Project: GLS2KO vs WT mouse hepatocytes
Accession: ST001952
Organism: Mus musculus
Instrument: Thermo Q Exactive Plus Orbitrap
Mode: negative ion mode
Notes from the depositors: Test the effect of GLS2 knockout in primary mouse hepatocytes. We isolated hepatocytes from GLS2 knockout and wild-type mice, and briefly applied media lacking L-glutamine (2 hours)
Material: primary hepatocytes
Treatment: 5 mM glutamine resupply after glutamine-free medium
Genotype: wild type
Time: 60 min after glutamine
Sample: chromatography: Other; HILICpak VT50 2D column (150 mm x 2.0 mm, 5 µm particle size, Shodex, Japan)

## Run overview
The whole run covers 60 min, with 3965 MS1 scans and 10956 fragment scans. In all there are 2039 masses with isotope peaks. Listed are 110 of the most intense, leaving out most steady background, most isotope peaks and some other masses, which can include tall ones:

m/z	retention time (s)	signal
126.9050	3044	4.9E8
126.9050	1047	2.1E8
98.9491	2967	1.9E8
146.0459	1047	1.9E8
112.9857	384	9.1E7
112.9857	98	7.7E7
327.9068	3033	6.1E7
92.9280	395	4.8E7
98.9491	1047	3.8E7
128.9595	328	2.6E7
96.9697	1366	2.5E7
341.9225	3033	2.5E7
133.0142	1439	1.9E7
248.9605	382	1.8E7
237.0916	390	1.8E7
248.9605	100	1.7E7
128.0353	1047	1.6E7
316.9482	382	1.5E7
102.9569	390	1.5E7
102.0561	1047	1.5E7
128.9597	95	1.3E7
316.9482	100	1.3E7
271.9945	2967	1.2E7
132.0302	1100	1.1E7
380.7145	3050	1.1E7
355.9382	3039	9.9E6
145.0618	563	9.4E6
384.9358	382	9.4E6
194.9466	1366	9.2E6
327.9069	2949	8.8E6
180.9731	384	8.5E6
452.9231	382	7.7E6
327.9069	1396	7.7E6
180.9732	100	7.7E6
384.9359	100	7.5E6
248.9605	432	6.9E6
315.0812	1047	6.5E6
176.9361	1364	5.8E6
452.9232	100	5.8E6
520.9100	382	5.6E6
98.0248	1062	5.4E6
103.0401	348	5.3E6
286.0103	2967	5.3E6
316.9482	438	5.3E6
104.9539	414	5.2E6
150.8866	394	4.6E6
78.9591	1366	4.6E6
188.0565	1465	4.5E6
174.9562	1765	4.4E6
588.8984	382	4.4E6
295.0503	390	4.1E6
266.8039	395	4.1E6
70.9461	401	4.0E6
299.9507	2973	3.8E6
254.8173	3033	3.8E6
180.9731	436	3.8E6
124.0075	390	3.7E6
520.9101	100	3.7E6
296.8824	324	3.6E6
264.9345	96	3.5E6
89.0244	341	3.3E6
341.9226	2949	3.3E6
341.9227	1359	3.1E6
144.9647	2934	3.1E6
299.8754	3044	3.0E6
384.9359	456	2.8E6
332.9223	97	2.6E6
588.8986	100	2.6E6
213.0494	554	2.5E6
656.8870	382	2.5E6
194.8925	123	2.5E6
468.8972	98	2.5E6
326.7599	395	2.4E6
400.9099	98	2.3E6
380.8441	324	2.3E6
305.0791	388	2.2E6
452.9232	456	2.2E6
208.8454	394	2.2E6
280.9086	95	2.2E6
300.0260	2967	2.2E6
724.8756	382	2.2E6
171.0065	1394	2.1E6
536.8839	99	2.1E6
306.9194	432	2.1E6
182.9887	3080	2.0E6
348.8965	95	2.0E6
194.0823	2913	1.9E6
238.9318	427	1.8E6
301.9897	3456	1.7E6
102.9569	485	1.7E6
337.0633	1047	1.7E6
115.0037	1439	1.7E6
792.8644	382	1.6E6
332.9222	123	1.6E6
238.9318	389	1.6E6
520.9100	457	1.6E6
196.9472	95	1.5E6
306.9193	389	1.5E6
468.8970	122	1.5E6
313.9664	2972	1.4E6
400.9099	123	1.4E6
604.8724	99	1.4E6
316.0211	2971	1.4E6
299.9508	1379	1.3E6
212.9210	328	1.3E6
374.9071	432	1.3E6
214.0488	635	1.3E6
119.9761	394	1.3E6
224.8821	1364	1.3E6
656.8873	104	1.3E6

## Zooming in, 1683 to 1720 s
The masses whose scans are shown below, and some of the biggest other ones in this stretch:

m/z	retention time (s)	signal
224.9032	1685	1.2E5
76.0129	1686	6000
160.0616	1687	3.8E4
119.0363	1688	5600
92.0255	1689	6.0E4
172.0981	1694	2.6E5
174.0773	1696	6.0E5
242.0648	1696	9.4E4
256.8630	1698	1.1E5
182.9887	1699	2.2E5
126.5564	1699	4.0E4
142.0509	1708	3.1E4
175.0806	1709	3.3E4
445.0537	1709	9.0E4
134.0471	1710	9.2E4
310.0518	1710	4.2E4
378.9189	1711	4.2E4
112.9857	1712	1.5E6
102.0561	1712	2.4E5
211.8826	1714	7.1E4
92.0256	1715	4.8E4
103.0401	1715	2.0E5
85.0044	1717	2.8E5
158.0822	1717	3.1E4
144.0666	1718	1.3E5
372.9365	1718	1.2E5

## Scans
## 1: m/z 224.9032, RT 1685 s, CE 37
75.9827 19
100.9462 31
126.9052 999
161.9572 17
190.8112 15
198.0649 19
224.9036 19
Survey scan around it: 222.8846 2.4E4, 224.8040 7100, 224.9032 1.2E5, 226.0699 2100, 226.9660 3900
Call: Likely inorganic or metal-containing ion. (p = 0.65)

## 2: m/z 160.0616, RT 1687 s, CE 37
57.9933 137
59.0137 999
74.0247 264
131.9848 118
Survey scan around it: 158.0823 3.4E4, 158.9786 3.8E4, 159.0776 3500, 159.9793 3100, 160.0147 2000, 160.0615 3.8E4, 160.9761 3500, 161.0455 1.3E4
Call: The ion is C6H10NO4-. (p = 0.99).
Annotated peaks:
m/z 57.9933 CNO2-
m/z 59.0137 C2H3O2-
m/z 74.0247 C2H4NO2- (C4H6O2 lost)

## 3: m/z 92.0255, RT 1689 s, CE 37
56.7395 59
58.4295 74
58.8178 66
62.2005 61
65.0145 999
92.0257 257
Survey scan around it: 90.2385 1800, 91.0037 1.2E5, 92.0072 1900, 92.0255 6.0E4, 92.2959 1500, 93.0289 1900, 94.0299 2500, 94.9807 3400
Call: C4H2N3-; most likely C4H3N3 as [M-H]-. No structure assigned. A better scan would help confirm this. (p = 0.86).
Possible structures for C4H3N3 [M-H]- (probability):
2-(aminomethylidene)propanedinitrile, N#CC(C#N)=CN (36%)
1H-pyrazole-3-carbonitrile, N#Cc1cc[nH]n1 (7%)
1H-pyrazole-4-carbonitrile, N#Cc1cn[nH]c1 (5%)
other (52%)
Annotated peaks:
m/z 65.0145 C3HN2- (HCN lost)
m/z 92.0257 C4H2N3- (precursor)

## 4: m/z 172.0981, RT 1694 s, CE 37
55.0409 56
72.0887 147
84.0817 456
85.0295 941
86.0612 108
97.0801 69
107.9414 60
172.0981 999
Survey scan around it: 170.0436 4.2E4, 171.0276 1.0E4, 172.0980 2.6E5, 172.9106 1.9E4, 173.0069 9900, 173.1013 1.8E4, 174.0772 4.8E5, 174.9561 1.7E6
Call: C8H14NO3-; most likely C8H15NO3 as [M-H]-. No structure assigned. (p = 0.97).
Possible structures for C8H15NO3 [M-H]- (probability):
CC(C)(C(=O)O)N1CCOCC1 (32%)
other (68%)
Annotated peaks:
m/z 84.0817 C5H10N- (C3H4O3 lost)
m/z 85.0295 C4H5O2- (C4H9NO lost)
m/z 86.0612 C4H8NO- (C4H6O2 lost)
m/z 172.0981 C8H14NO3- (precursor)

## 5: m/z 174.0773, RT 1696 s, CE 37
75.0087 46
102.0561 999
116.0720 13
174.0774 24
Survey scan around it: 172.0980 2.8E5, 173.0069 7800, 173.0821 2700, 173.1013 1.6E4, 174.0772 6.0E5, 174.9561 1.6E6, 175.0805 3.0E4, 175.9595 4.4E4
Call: C7H12NO4-; most likely C7H13NO4 as [M-H]-. No structure assigned. (p = 0.98). Class: Carboxylic acids and derivatives.
Annotated peaks:
m/z 75.0087 C2H3O3- (C5H9NO lost)
m/z 102.0561 C4H8NO2- (C3H4O2 lost)
m/z 174.0774 C7H12NO4- (precursor)

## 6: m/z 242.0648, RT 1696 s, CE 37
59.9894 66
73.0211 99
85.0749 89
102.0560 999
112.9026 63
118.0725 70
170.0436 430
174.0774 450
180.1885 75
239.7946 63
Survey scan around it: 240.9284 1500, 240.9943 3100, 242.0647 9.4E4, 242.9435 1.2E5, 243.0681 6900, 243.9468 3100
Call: C8H13NNaO6-; most likely C7H13NO4 as [M-H+HCOONa]-. No structure assigned. (p = 0.92). Class: Carboxylic acids and derivatives. This ion alone may not settle the call.
Annotated peaks:
m/z 102.0560 C4H8NO2-
m/z 170.0436 C5H9NNaO4- (C3H4O2 lost)
m/z 174.0774 C7H12NO4- (CHNaO2 lost)

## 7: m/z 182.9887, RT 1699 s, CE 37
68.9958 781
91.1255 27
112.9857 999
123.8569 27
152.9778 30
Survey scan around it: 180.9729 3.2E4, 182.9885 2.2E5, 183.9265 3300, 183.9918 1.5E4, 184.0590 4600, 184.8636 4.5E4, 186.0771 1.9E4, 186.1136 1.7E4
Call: The ion is C3HF6O2-. (p = 0.92).
Annotated peaks:
m/z 68.9958 CF3-
m/z 112.9857 C2F3O2- (CHF3 lost)

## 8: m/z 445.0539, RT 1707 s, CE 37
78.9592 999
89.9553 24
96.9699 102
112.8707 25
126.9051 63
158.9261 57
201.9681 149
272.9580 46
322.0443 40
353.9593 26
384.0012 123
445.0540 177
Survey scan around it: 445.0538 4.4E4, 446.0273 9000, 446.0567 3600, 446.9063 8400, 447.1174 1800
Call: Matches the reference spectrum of Cdp-ethanolamine. Formula C11H20N4O11P2, ion [M-H]-, structure C1(COP(=O)(O)OP(=O)(O)OCCN)OC(n2ccc(N)nc2=O)C(O)C1O. Belongs to Pyrimidine nucleotides.
Annotated peaks:
m/z 78.9592 O3P- metaphosphate
m/z 96.9699 H2O4P- dihydrogen phosphate
m/z 201.9681 C2H6NO6P2-
m/z 272.9580 C5H7O9P2-
m/z 322.0443 C9H13N3O8P-
m/z 384.0012 C9H12N3O10P2- (C2H7NO lost)
m/z 445.0540 C11H19N4O11P2- (precursor)

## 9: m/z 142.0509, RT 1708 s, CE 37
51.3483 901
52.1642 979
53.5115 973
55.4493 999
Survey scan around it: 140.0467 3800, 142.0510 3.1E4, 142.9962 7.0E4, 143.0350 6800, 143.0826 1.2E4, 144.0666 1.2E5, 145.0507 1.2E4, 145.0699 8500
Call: The ion is C6H8NO3-. This ion alone may not settle the call. Some main peaks are unassigned, so the spectrum may be mixed.

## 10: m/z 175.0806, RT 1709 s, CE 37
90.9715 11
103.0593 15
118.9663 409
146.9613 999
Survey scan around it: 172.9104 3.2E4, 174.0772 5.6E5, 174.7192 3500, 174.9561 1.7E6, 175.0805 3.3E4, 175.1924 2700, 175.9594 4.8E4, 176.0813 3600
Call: Likely inorganic or metal-containing ion. (p = 0.80) The spectrum may be mixed.

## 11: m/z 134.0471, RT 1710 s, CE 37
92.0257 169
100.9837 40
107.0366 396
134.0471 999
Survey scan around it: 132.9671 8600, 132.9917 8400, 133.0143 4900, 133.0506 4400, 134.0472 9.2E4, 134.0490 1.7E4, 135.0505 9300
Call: [M-H]- of C5H5N5; best candidate, uncertain: Adenine, Nc1nc[nH]c2ncnc1-2. (p = 0.60).
Possible structures for C5H5N5 [M-H]- (probability):
Adenine, Nc1nc[nH]c2ncnc1-2 (60%)
1H-Pyrazolo[3,4-d]pyrimidin-4-amine, Nc1ncnc2[nH]ncc12 (11%)
other (29%)
Annotated peaks:
m/z 92.0257 C4H2N3- (CH2N2 lost)
m/z 107.0366 C4H3N4- (HCN lost)
m/z 134.0471 C5H4N5- (precursor)

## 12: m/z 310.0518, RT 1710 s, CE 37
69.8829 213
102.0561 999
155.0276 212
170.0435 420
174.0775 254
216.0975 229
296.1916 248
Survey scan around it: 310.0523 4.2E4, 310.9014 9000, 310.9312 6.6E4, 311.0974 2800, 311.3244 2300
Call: Unknown.

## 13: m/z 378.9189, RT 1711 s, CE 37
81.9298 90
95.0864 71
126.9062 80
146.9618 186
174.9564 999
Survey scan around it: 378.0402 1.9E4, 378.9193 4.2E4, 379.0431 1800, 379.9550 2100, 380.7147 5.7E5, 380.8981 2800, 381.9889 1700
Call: Likely inorganic or metal-containing ion. A better scan would help confirm this. (p = 0.78)

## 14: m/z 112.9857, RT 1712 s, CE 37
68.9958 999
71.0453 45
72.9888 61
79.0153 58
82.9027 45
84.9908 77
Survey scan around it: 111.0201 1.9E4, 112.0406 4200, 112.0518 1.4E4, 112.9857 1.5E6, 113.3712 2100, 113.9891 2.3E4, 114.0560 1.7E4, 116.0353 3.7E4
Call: Tentatively Trifluoroacetic acid, O=C(O)C(F)(F)F or a related isomer (C2HF3O2, [M-H]-). (p = 0.51).
Possible structures for C2HF3O2 [M-H]- (probability):
Trifluoroacetic acid, O=C(O)C(F)(F)F (48%)
other (52%)
Annotated peaks:
m/z 68.9958 CF3- (CO2 lost)
m/z 84.9908 CF3O- (CO lost)

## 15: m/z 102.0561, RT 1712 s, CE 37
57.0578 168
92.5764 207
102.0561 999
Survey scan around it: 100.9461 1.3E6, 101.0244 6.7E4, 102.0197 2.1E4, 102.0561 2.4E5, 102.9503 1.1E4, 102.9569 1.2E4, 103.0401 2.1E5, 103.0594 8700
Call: Ion formula probably C4H8NO2-. Possibly formed in the source.

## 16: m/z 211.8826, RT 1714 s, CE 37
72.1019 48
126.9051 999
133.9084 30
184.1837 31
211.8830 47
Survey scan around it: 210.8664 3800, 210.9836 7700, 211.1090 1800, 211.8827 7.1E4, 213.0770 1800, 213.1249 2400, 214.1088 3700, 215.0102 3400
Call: Likely inorganic or metal-containing ion. (p = 0.65)

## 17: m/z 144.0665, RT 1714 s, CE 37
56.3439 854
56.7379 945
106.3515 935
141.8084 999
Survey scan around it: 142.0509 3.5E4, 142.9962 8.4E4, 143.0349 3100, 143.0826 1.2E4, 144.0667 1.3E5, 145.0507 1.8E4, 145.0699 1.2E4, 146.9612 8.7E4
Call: The ion is C6H10NO3-. A better scan would help confirm this. Some main peaks are unassigned, so the spectrum may be mixed.

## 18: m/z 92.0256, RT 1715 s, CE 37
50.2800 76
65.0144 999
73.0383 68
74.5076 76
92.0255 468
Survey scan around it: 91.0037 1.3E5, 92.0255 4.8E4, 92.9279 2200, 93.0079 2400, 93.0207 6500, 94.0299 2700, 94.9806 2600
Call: C4H2N3-; most likely C4H3N3 as [M-H]-. No structure assigned. (p = 0.93). Class: Organonitrogen compounds. A better scan would help confirm this.
Possible structures for C4H3N3 [M-H]- (probability):
2-(aminomethylidene)propanedinitrile, N#CC(C#N)=CN (43%)
2-aminobut-2-enedinitrile, N#CC=C(N)C#N (4%)
1H-pyrazole-4-carbonitrile, N#Cc1cn[nH]c1 (3%)
other (50%)
Annotated peaks:
m/z 65.0144 C3HN2- (HCN lost)
m/z 92.0255 C4H2N3- (precursor)

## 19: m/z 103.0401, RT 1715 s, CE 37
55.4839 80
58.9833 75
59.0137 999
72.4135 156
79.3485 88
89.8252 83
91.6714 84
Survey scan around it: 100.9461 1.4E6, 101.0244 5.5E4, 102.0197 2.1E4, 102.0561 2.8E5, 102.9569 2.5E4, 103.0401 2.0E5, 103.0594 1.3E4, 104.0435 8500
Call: The ion is C4H7O3-. A better scan would help confirm this. (p = 0.98).
Annotated peaks:
m/z 59.0137 C2H3O2- (C2H4O lost)

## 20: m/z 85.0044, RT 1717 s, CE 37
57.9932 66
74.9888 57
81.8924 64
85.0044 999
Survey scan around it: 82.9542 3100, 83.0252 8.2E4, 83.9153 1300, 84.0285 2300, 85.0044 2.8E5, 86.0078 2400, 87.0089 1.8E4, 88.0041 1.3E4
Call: C2HN2O2-; most likely C2H2N2O2 as [M-H]-. No structure assigned.

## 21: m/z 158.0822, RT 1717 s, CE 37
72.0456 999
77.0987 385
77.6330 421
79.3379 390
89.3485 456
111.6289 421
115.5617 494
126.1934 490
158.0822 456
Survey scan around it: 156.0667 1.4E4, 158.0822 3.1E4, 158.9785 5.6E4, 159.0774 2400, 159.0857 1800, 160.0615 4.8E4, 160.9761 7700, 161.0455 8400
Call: The ion is C7H12NO3-. A better scan would help confirm this. Some main peaks are unassigned, so the spectrum may be mixed.

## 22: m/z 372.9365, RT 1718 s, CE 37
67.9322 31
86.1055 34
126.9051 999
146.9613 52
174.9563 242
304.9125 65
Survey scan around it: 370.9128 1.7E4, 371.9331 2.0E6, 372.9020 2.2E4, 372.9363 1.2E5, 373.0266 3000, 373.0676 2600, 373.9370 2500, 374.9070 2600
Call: Likely inorganic or metal-containing ion. (p = 0.80)

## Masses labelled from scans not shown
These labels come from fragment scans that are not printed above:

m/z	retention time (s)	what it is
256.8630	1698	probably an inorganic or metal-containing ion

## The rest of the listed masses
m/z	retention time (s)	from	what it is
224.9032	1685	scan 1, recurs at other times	probably an inorganic or metal-containing ion (perhaps background, or a peak's tail)
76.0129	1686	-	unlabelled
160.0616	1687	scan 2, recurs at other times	C6H10NO4- (perhaps background, or a peak's tail)
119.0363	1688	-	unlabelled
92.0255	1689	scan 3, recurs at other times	probably C4H3N3 [M-H]- (perhaps background, or a peak's tail)
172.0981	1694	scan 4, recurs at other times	probably C8H15NO3 [M-H]- (perhaps background, or a peak's tail)
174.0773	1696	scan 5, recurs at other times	probably C7H13NO4 [M-H]- (perhaps background, or a peak's tail)
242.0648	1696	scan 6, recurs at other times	probably C7H13NO4 [M-H+HCOONa]- (perhaps background, or a peak's tail)
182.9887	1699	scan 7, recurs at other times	C3HF6O2- (perhaps background, or a peak's tail)
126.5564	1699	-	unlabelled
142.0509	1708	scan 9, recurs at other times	probably C6H8NO3- (the spectrum may be mixed) (perhaps background, or a peak's tail)
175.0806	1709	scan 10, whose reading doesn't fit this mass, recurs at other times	unlabelled (perhaps background, or a peak's tail)
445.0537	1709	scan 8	putatively Cdp-ethanolamine, C11H20N4O11P2 [M-H]-
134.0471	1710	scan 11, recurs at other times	tentatively Adenine, C5H5N5 [M-H]- (perhaps background, or a peak's tail)
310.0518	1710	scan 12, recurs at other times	unlabelled (perhaps background, or a peak's tail)
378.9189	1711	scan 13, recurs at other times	probably an inorganic or metal-containing ion (perhaps background, or a peak's tail)
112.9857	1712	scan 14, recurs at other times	tentatively Trifluoroacetic acid or an isomer, C2HF3O2 [M-H]-, usually a lab contaminant (perhaps background, or a peak's tail)
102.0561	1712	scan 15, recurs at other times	tentatively C4H8NO2- (perhaps background, or a peak's tail)
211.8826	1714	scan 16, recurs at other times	probably an inorganic or metal-containing ion (perhaps background, or a peak's tail)
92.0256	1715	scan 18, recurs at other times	probably C4H3N3 [M-H]- (perhaps background, or a peak's tail)
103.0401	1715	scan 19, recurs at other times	probably C4H7O3- (perhaps background, or a peak's tail)
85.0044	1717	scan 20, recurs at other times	probably C2H2N2O2 [M-H]- (perhaps background, or a peak's tail)
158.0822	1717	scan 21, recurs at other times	probably C7H12NO3- (the spectrum may be mixed) (perhaps background, or a peak's tail)
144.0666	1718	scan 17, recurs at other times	probably C6H10NO3- (the spectrum may be mixed) (perhaps background, or a peak's tail)
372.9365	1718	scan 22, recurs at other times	probably an inorganic or metal-containing ion (perhaps background, or a peak's tail)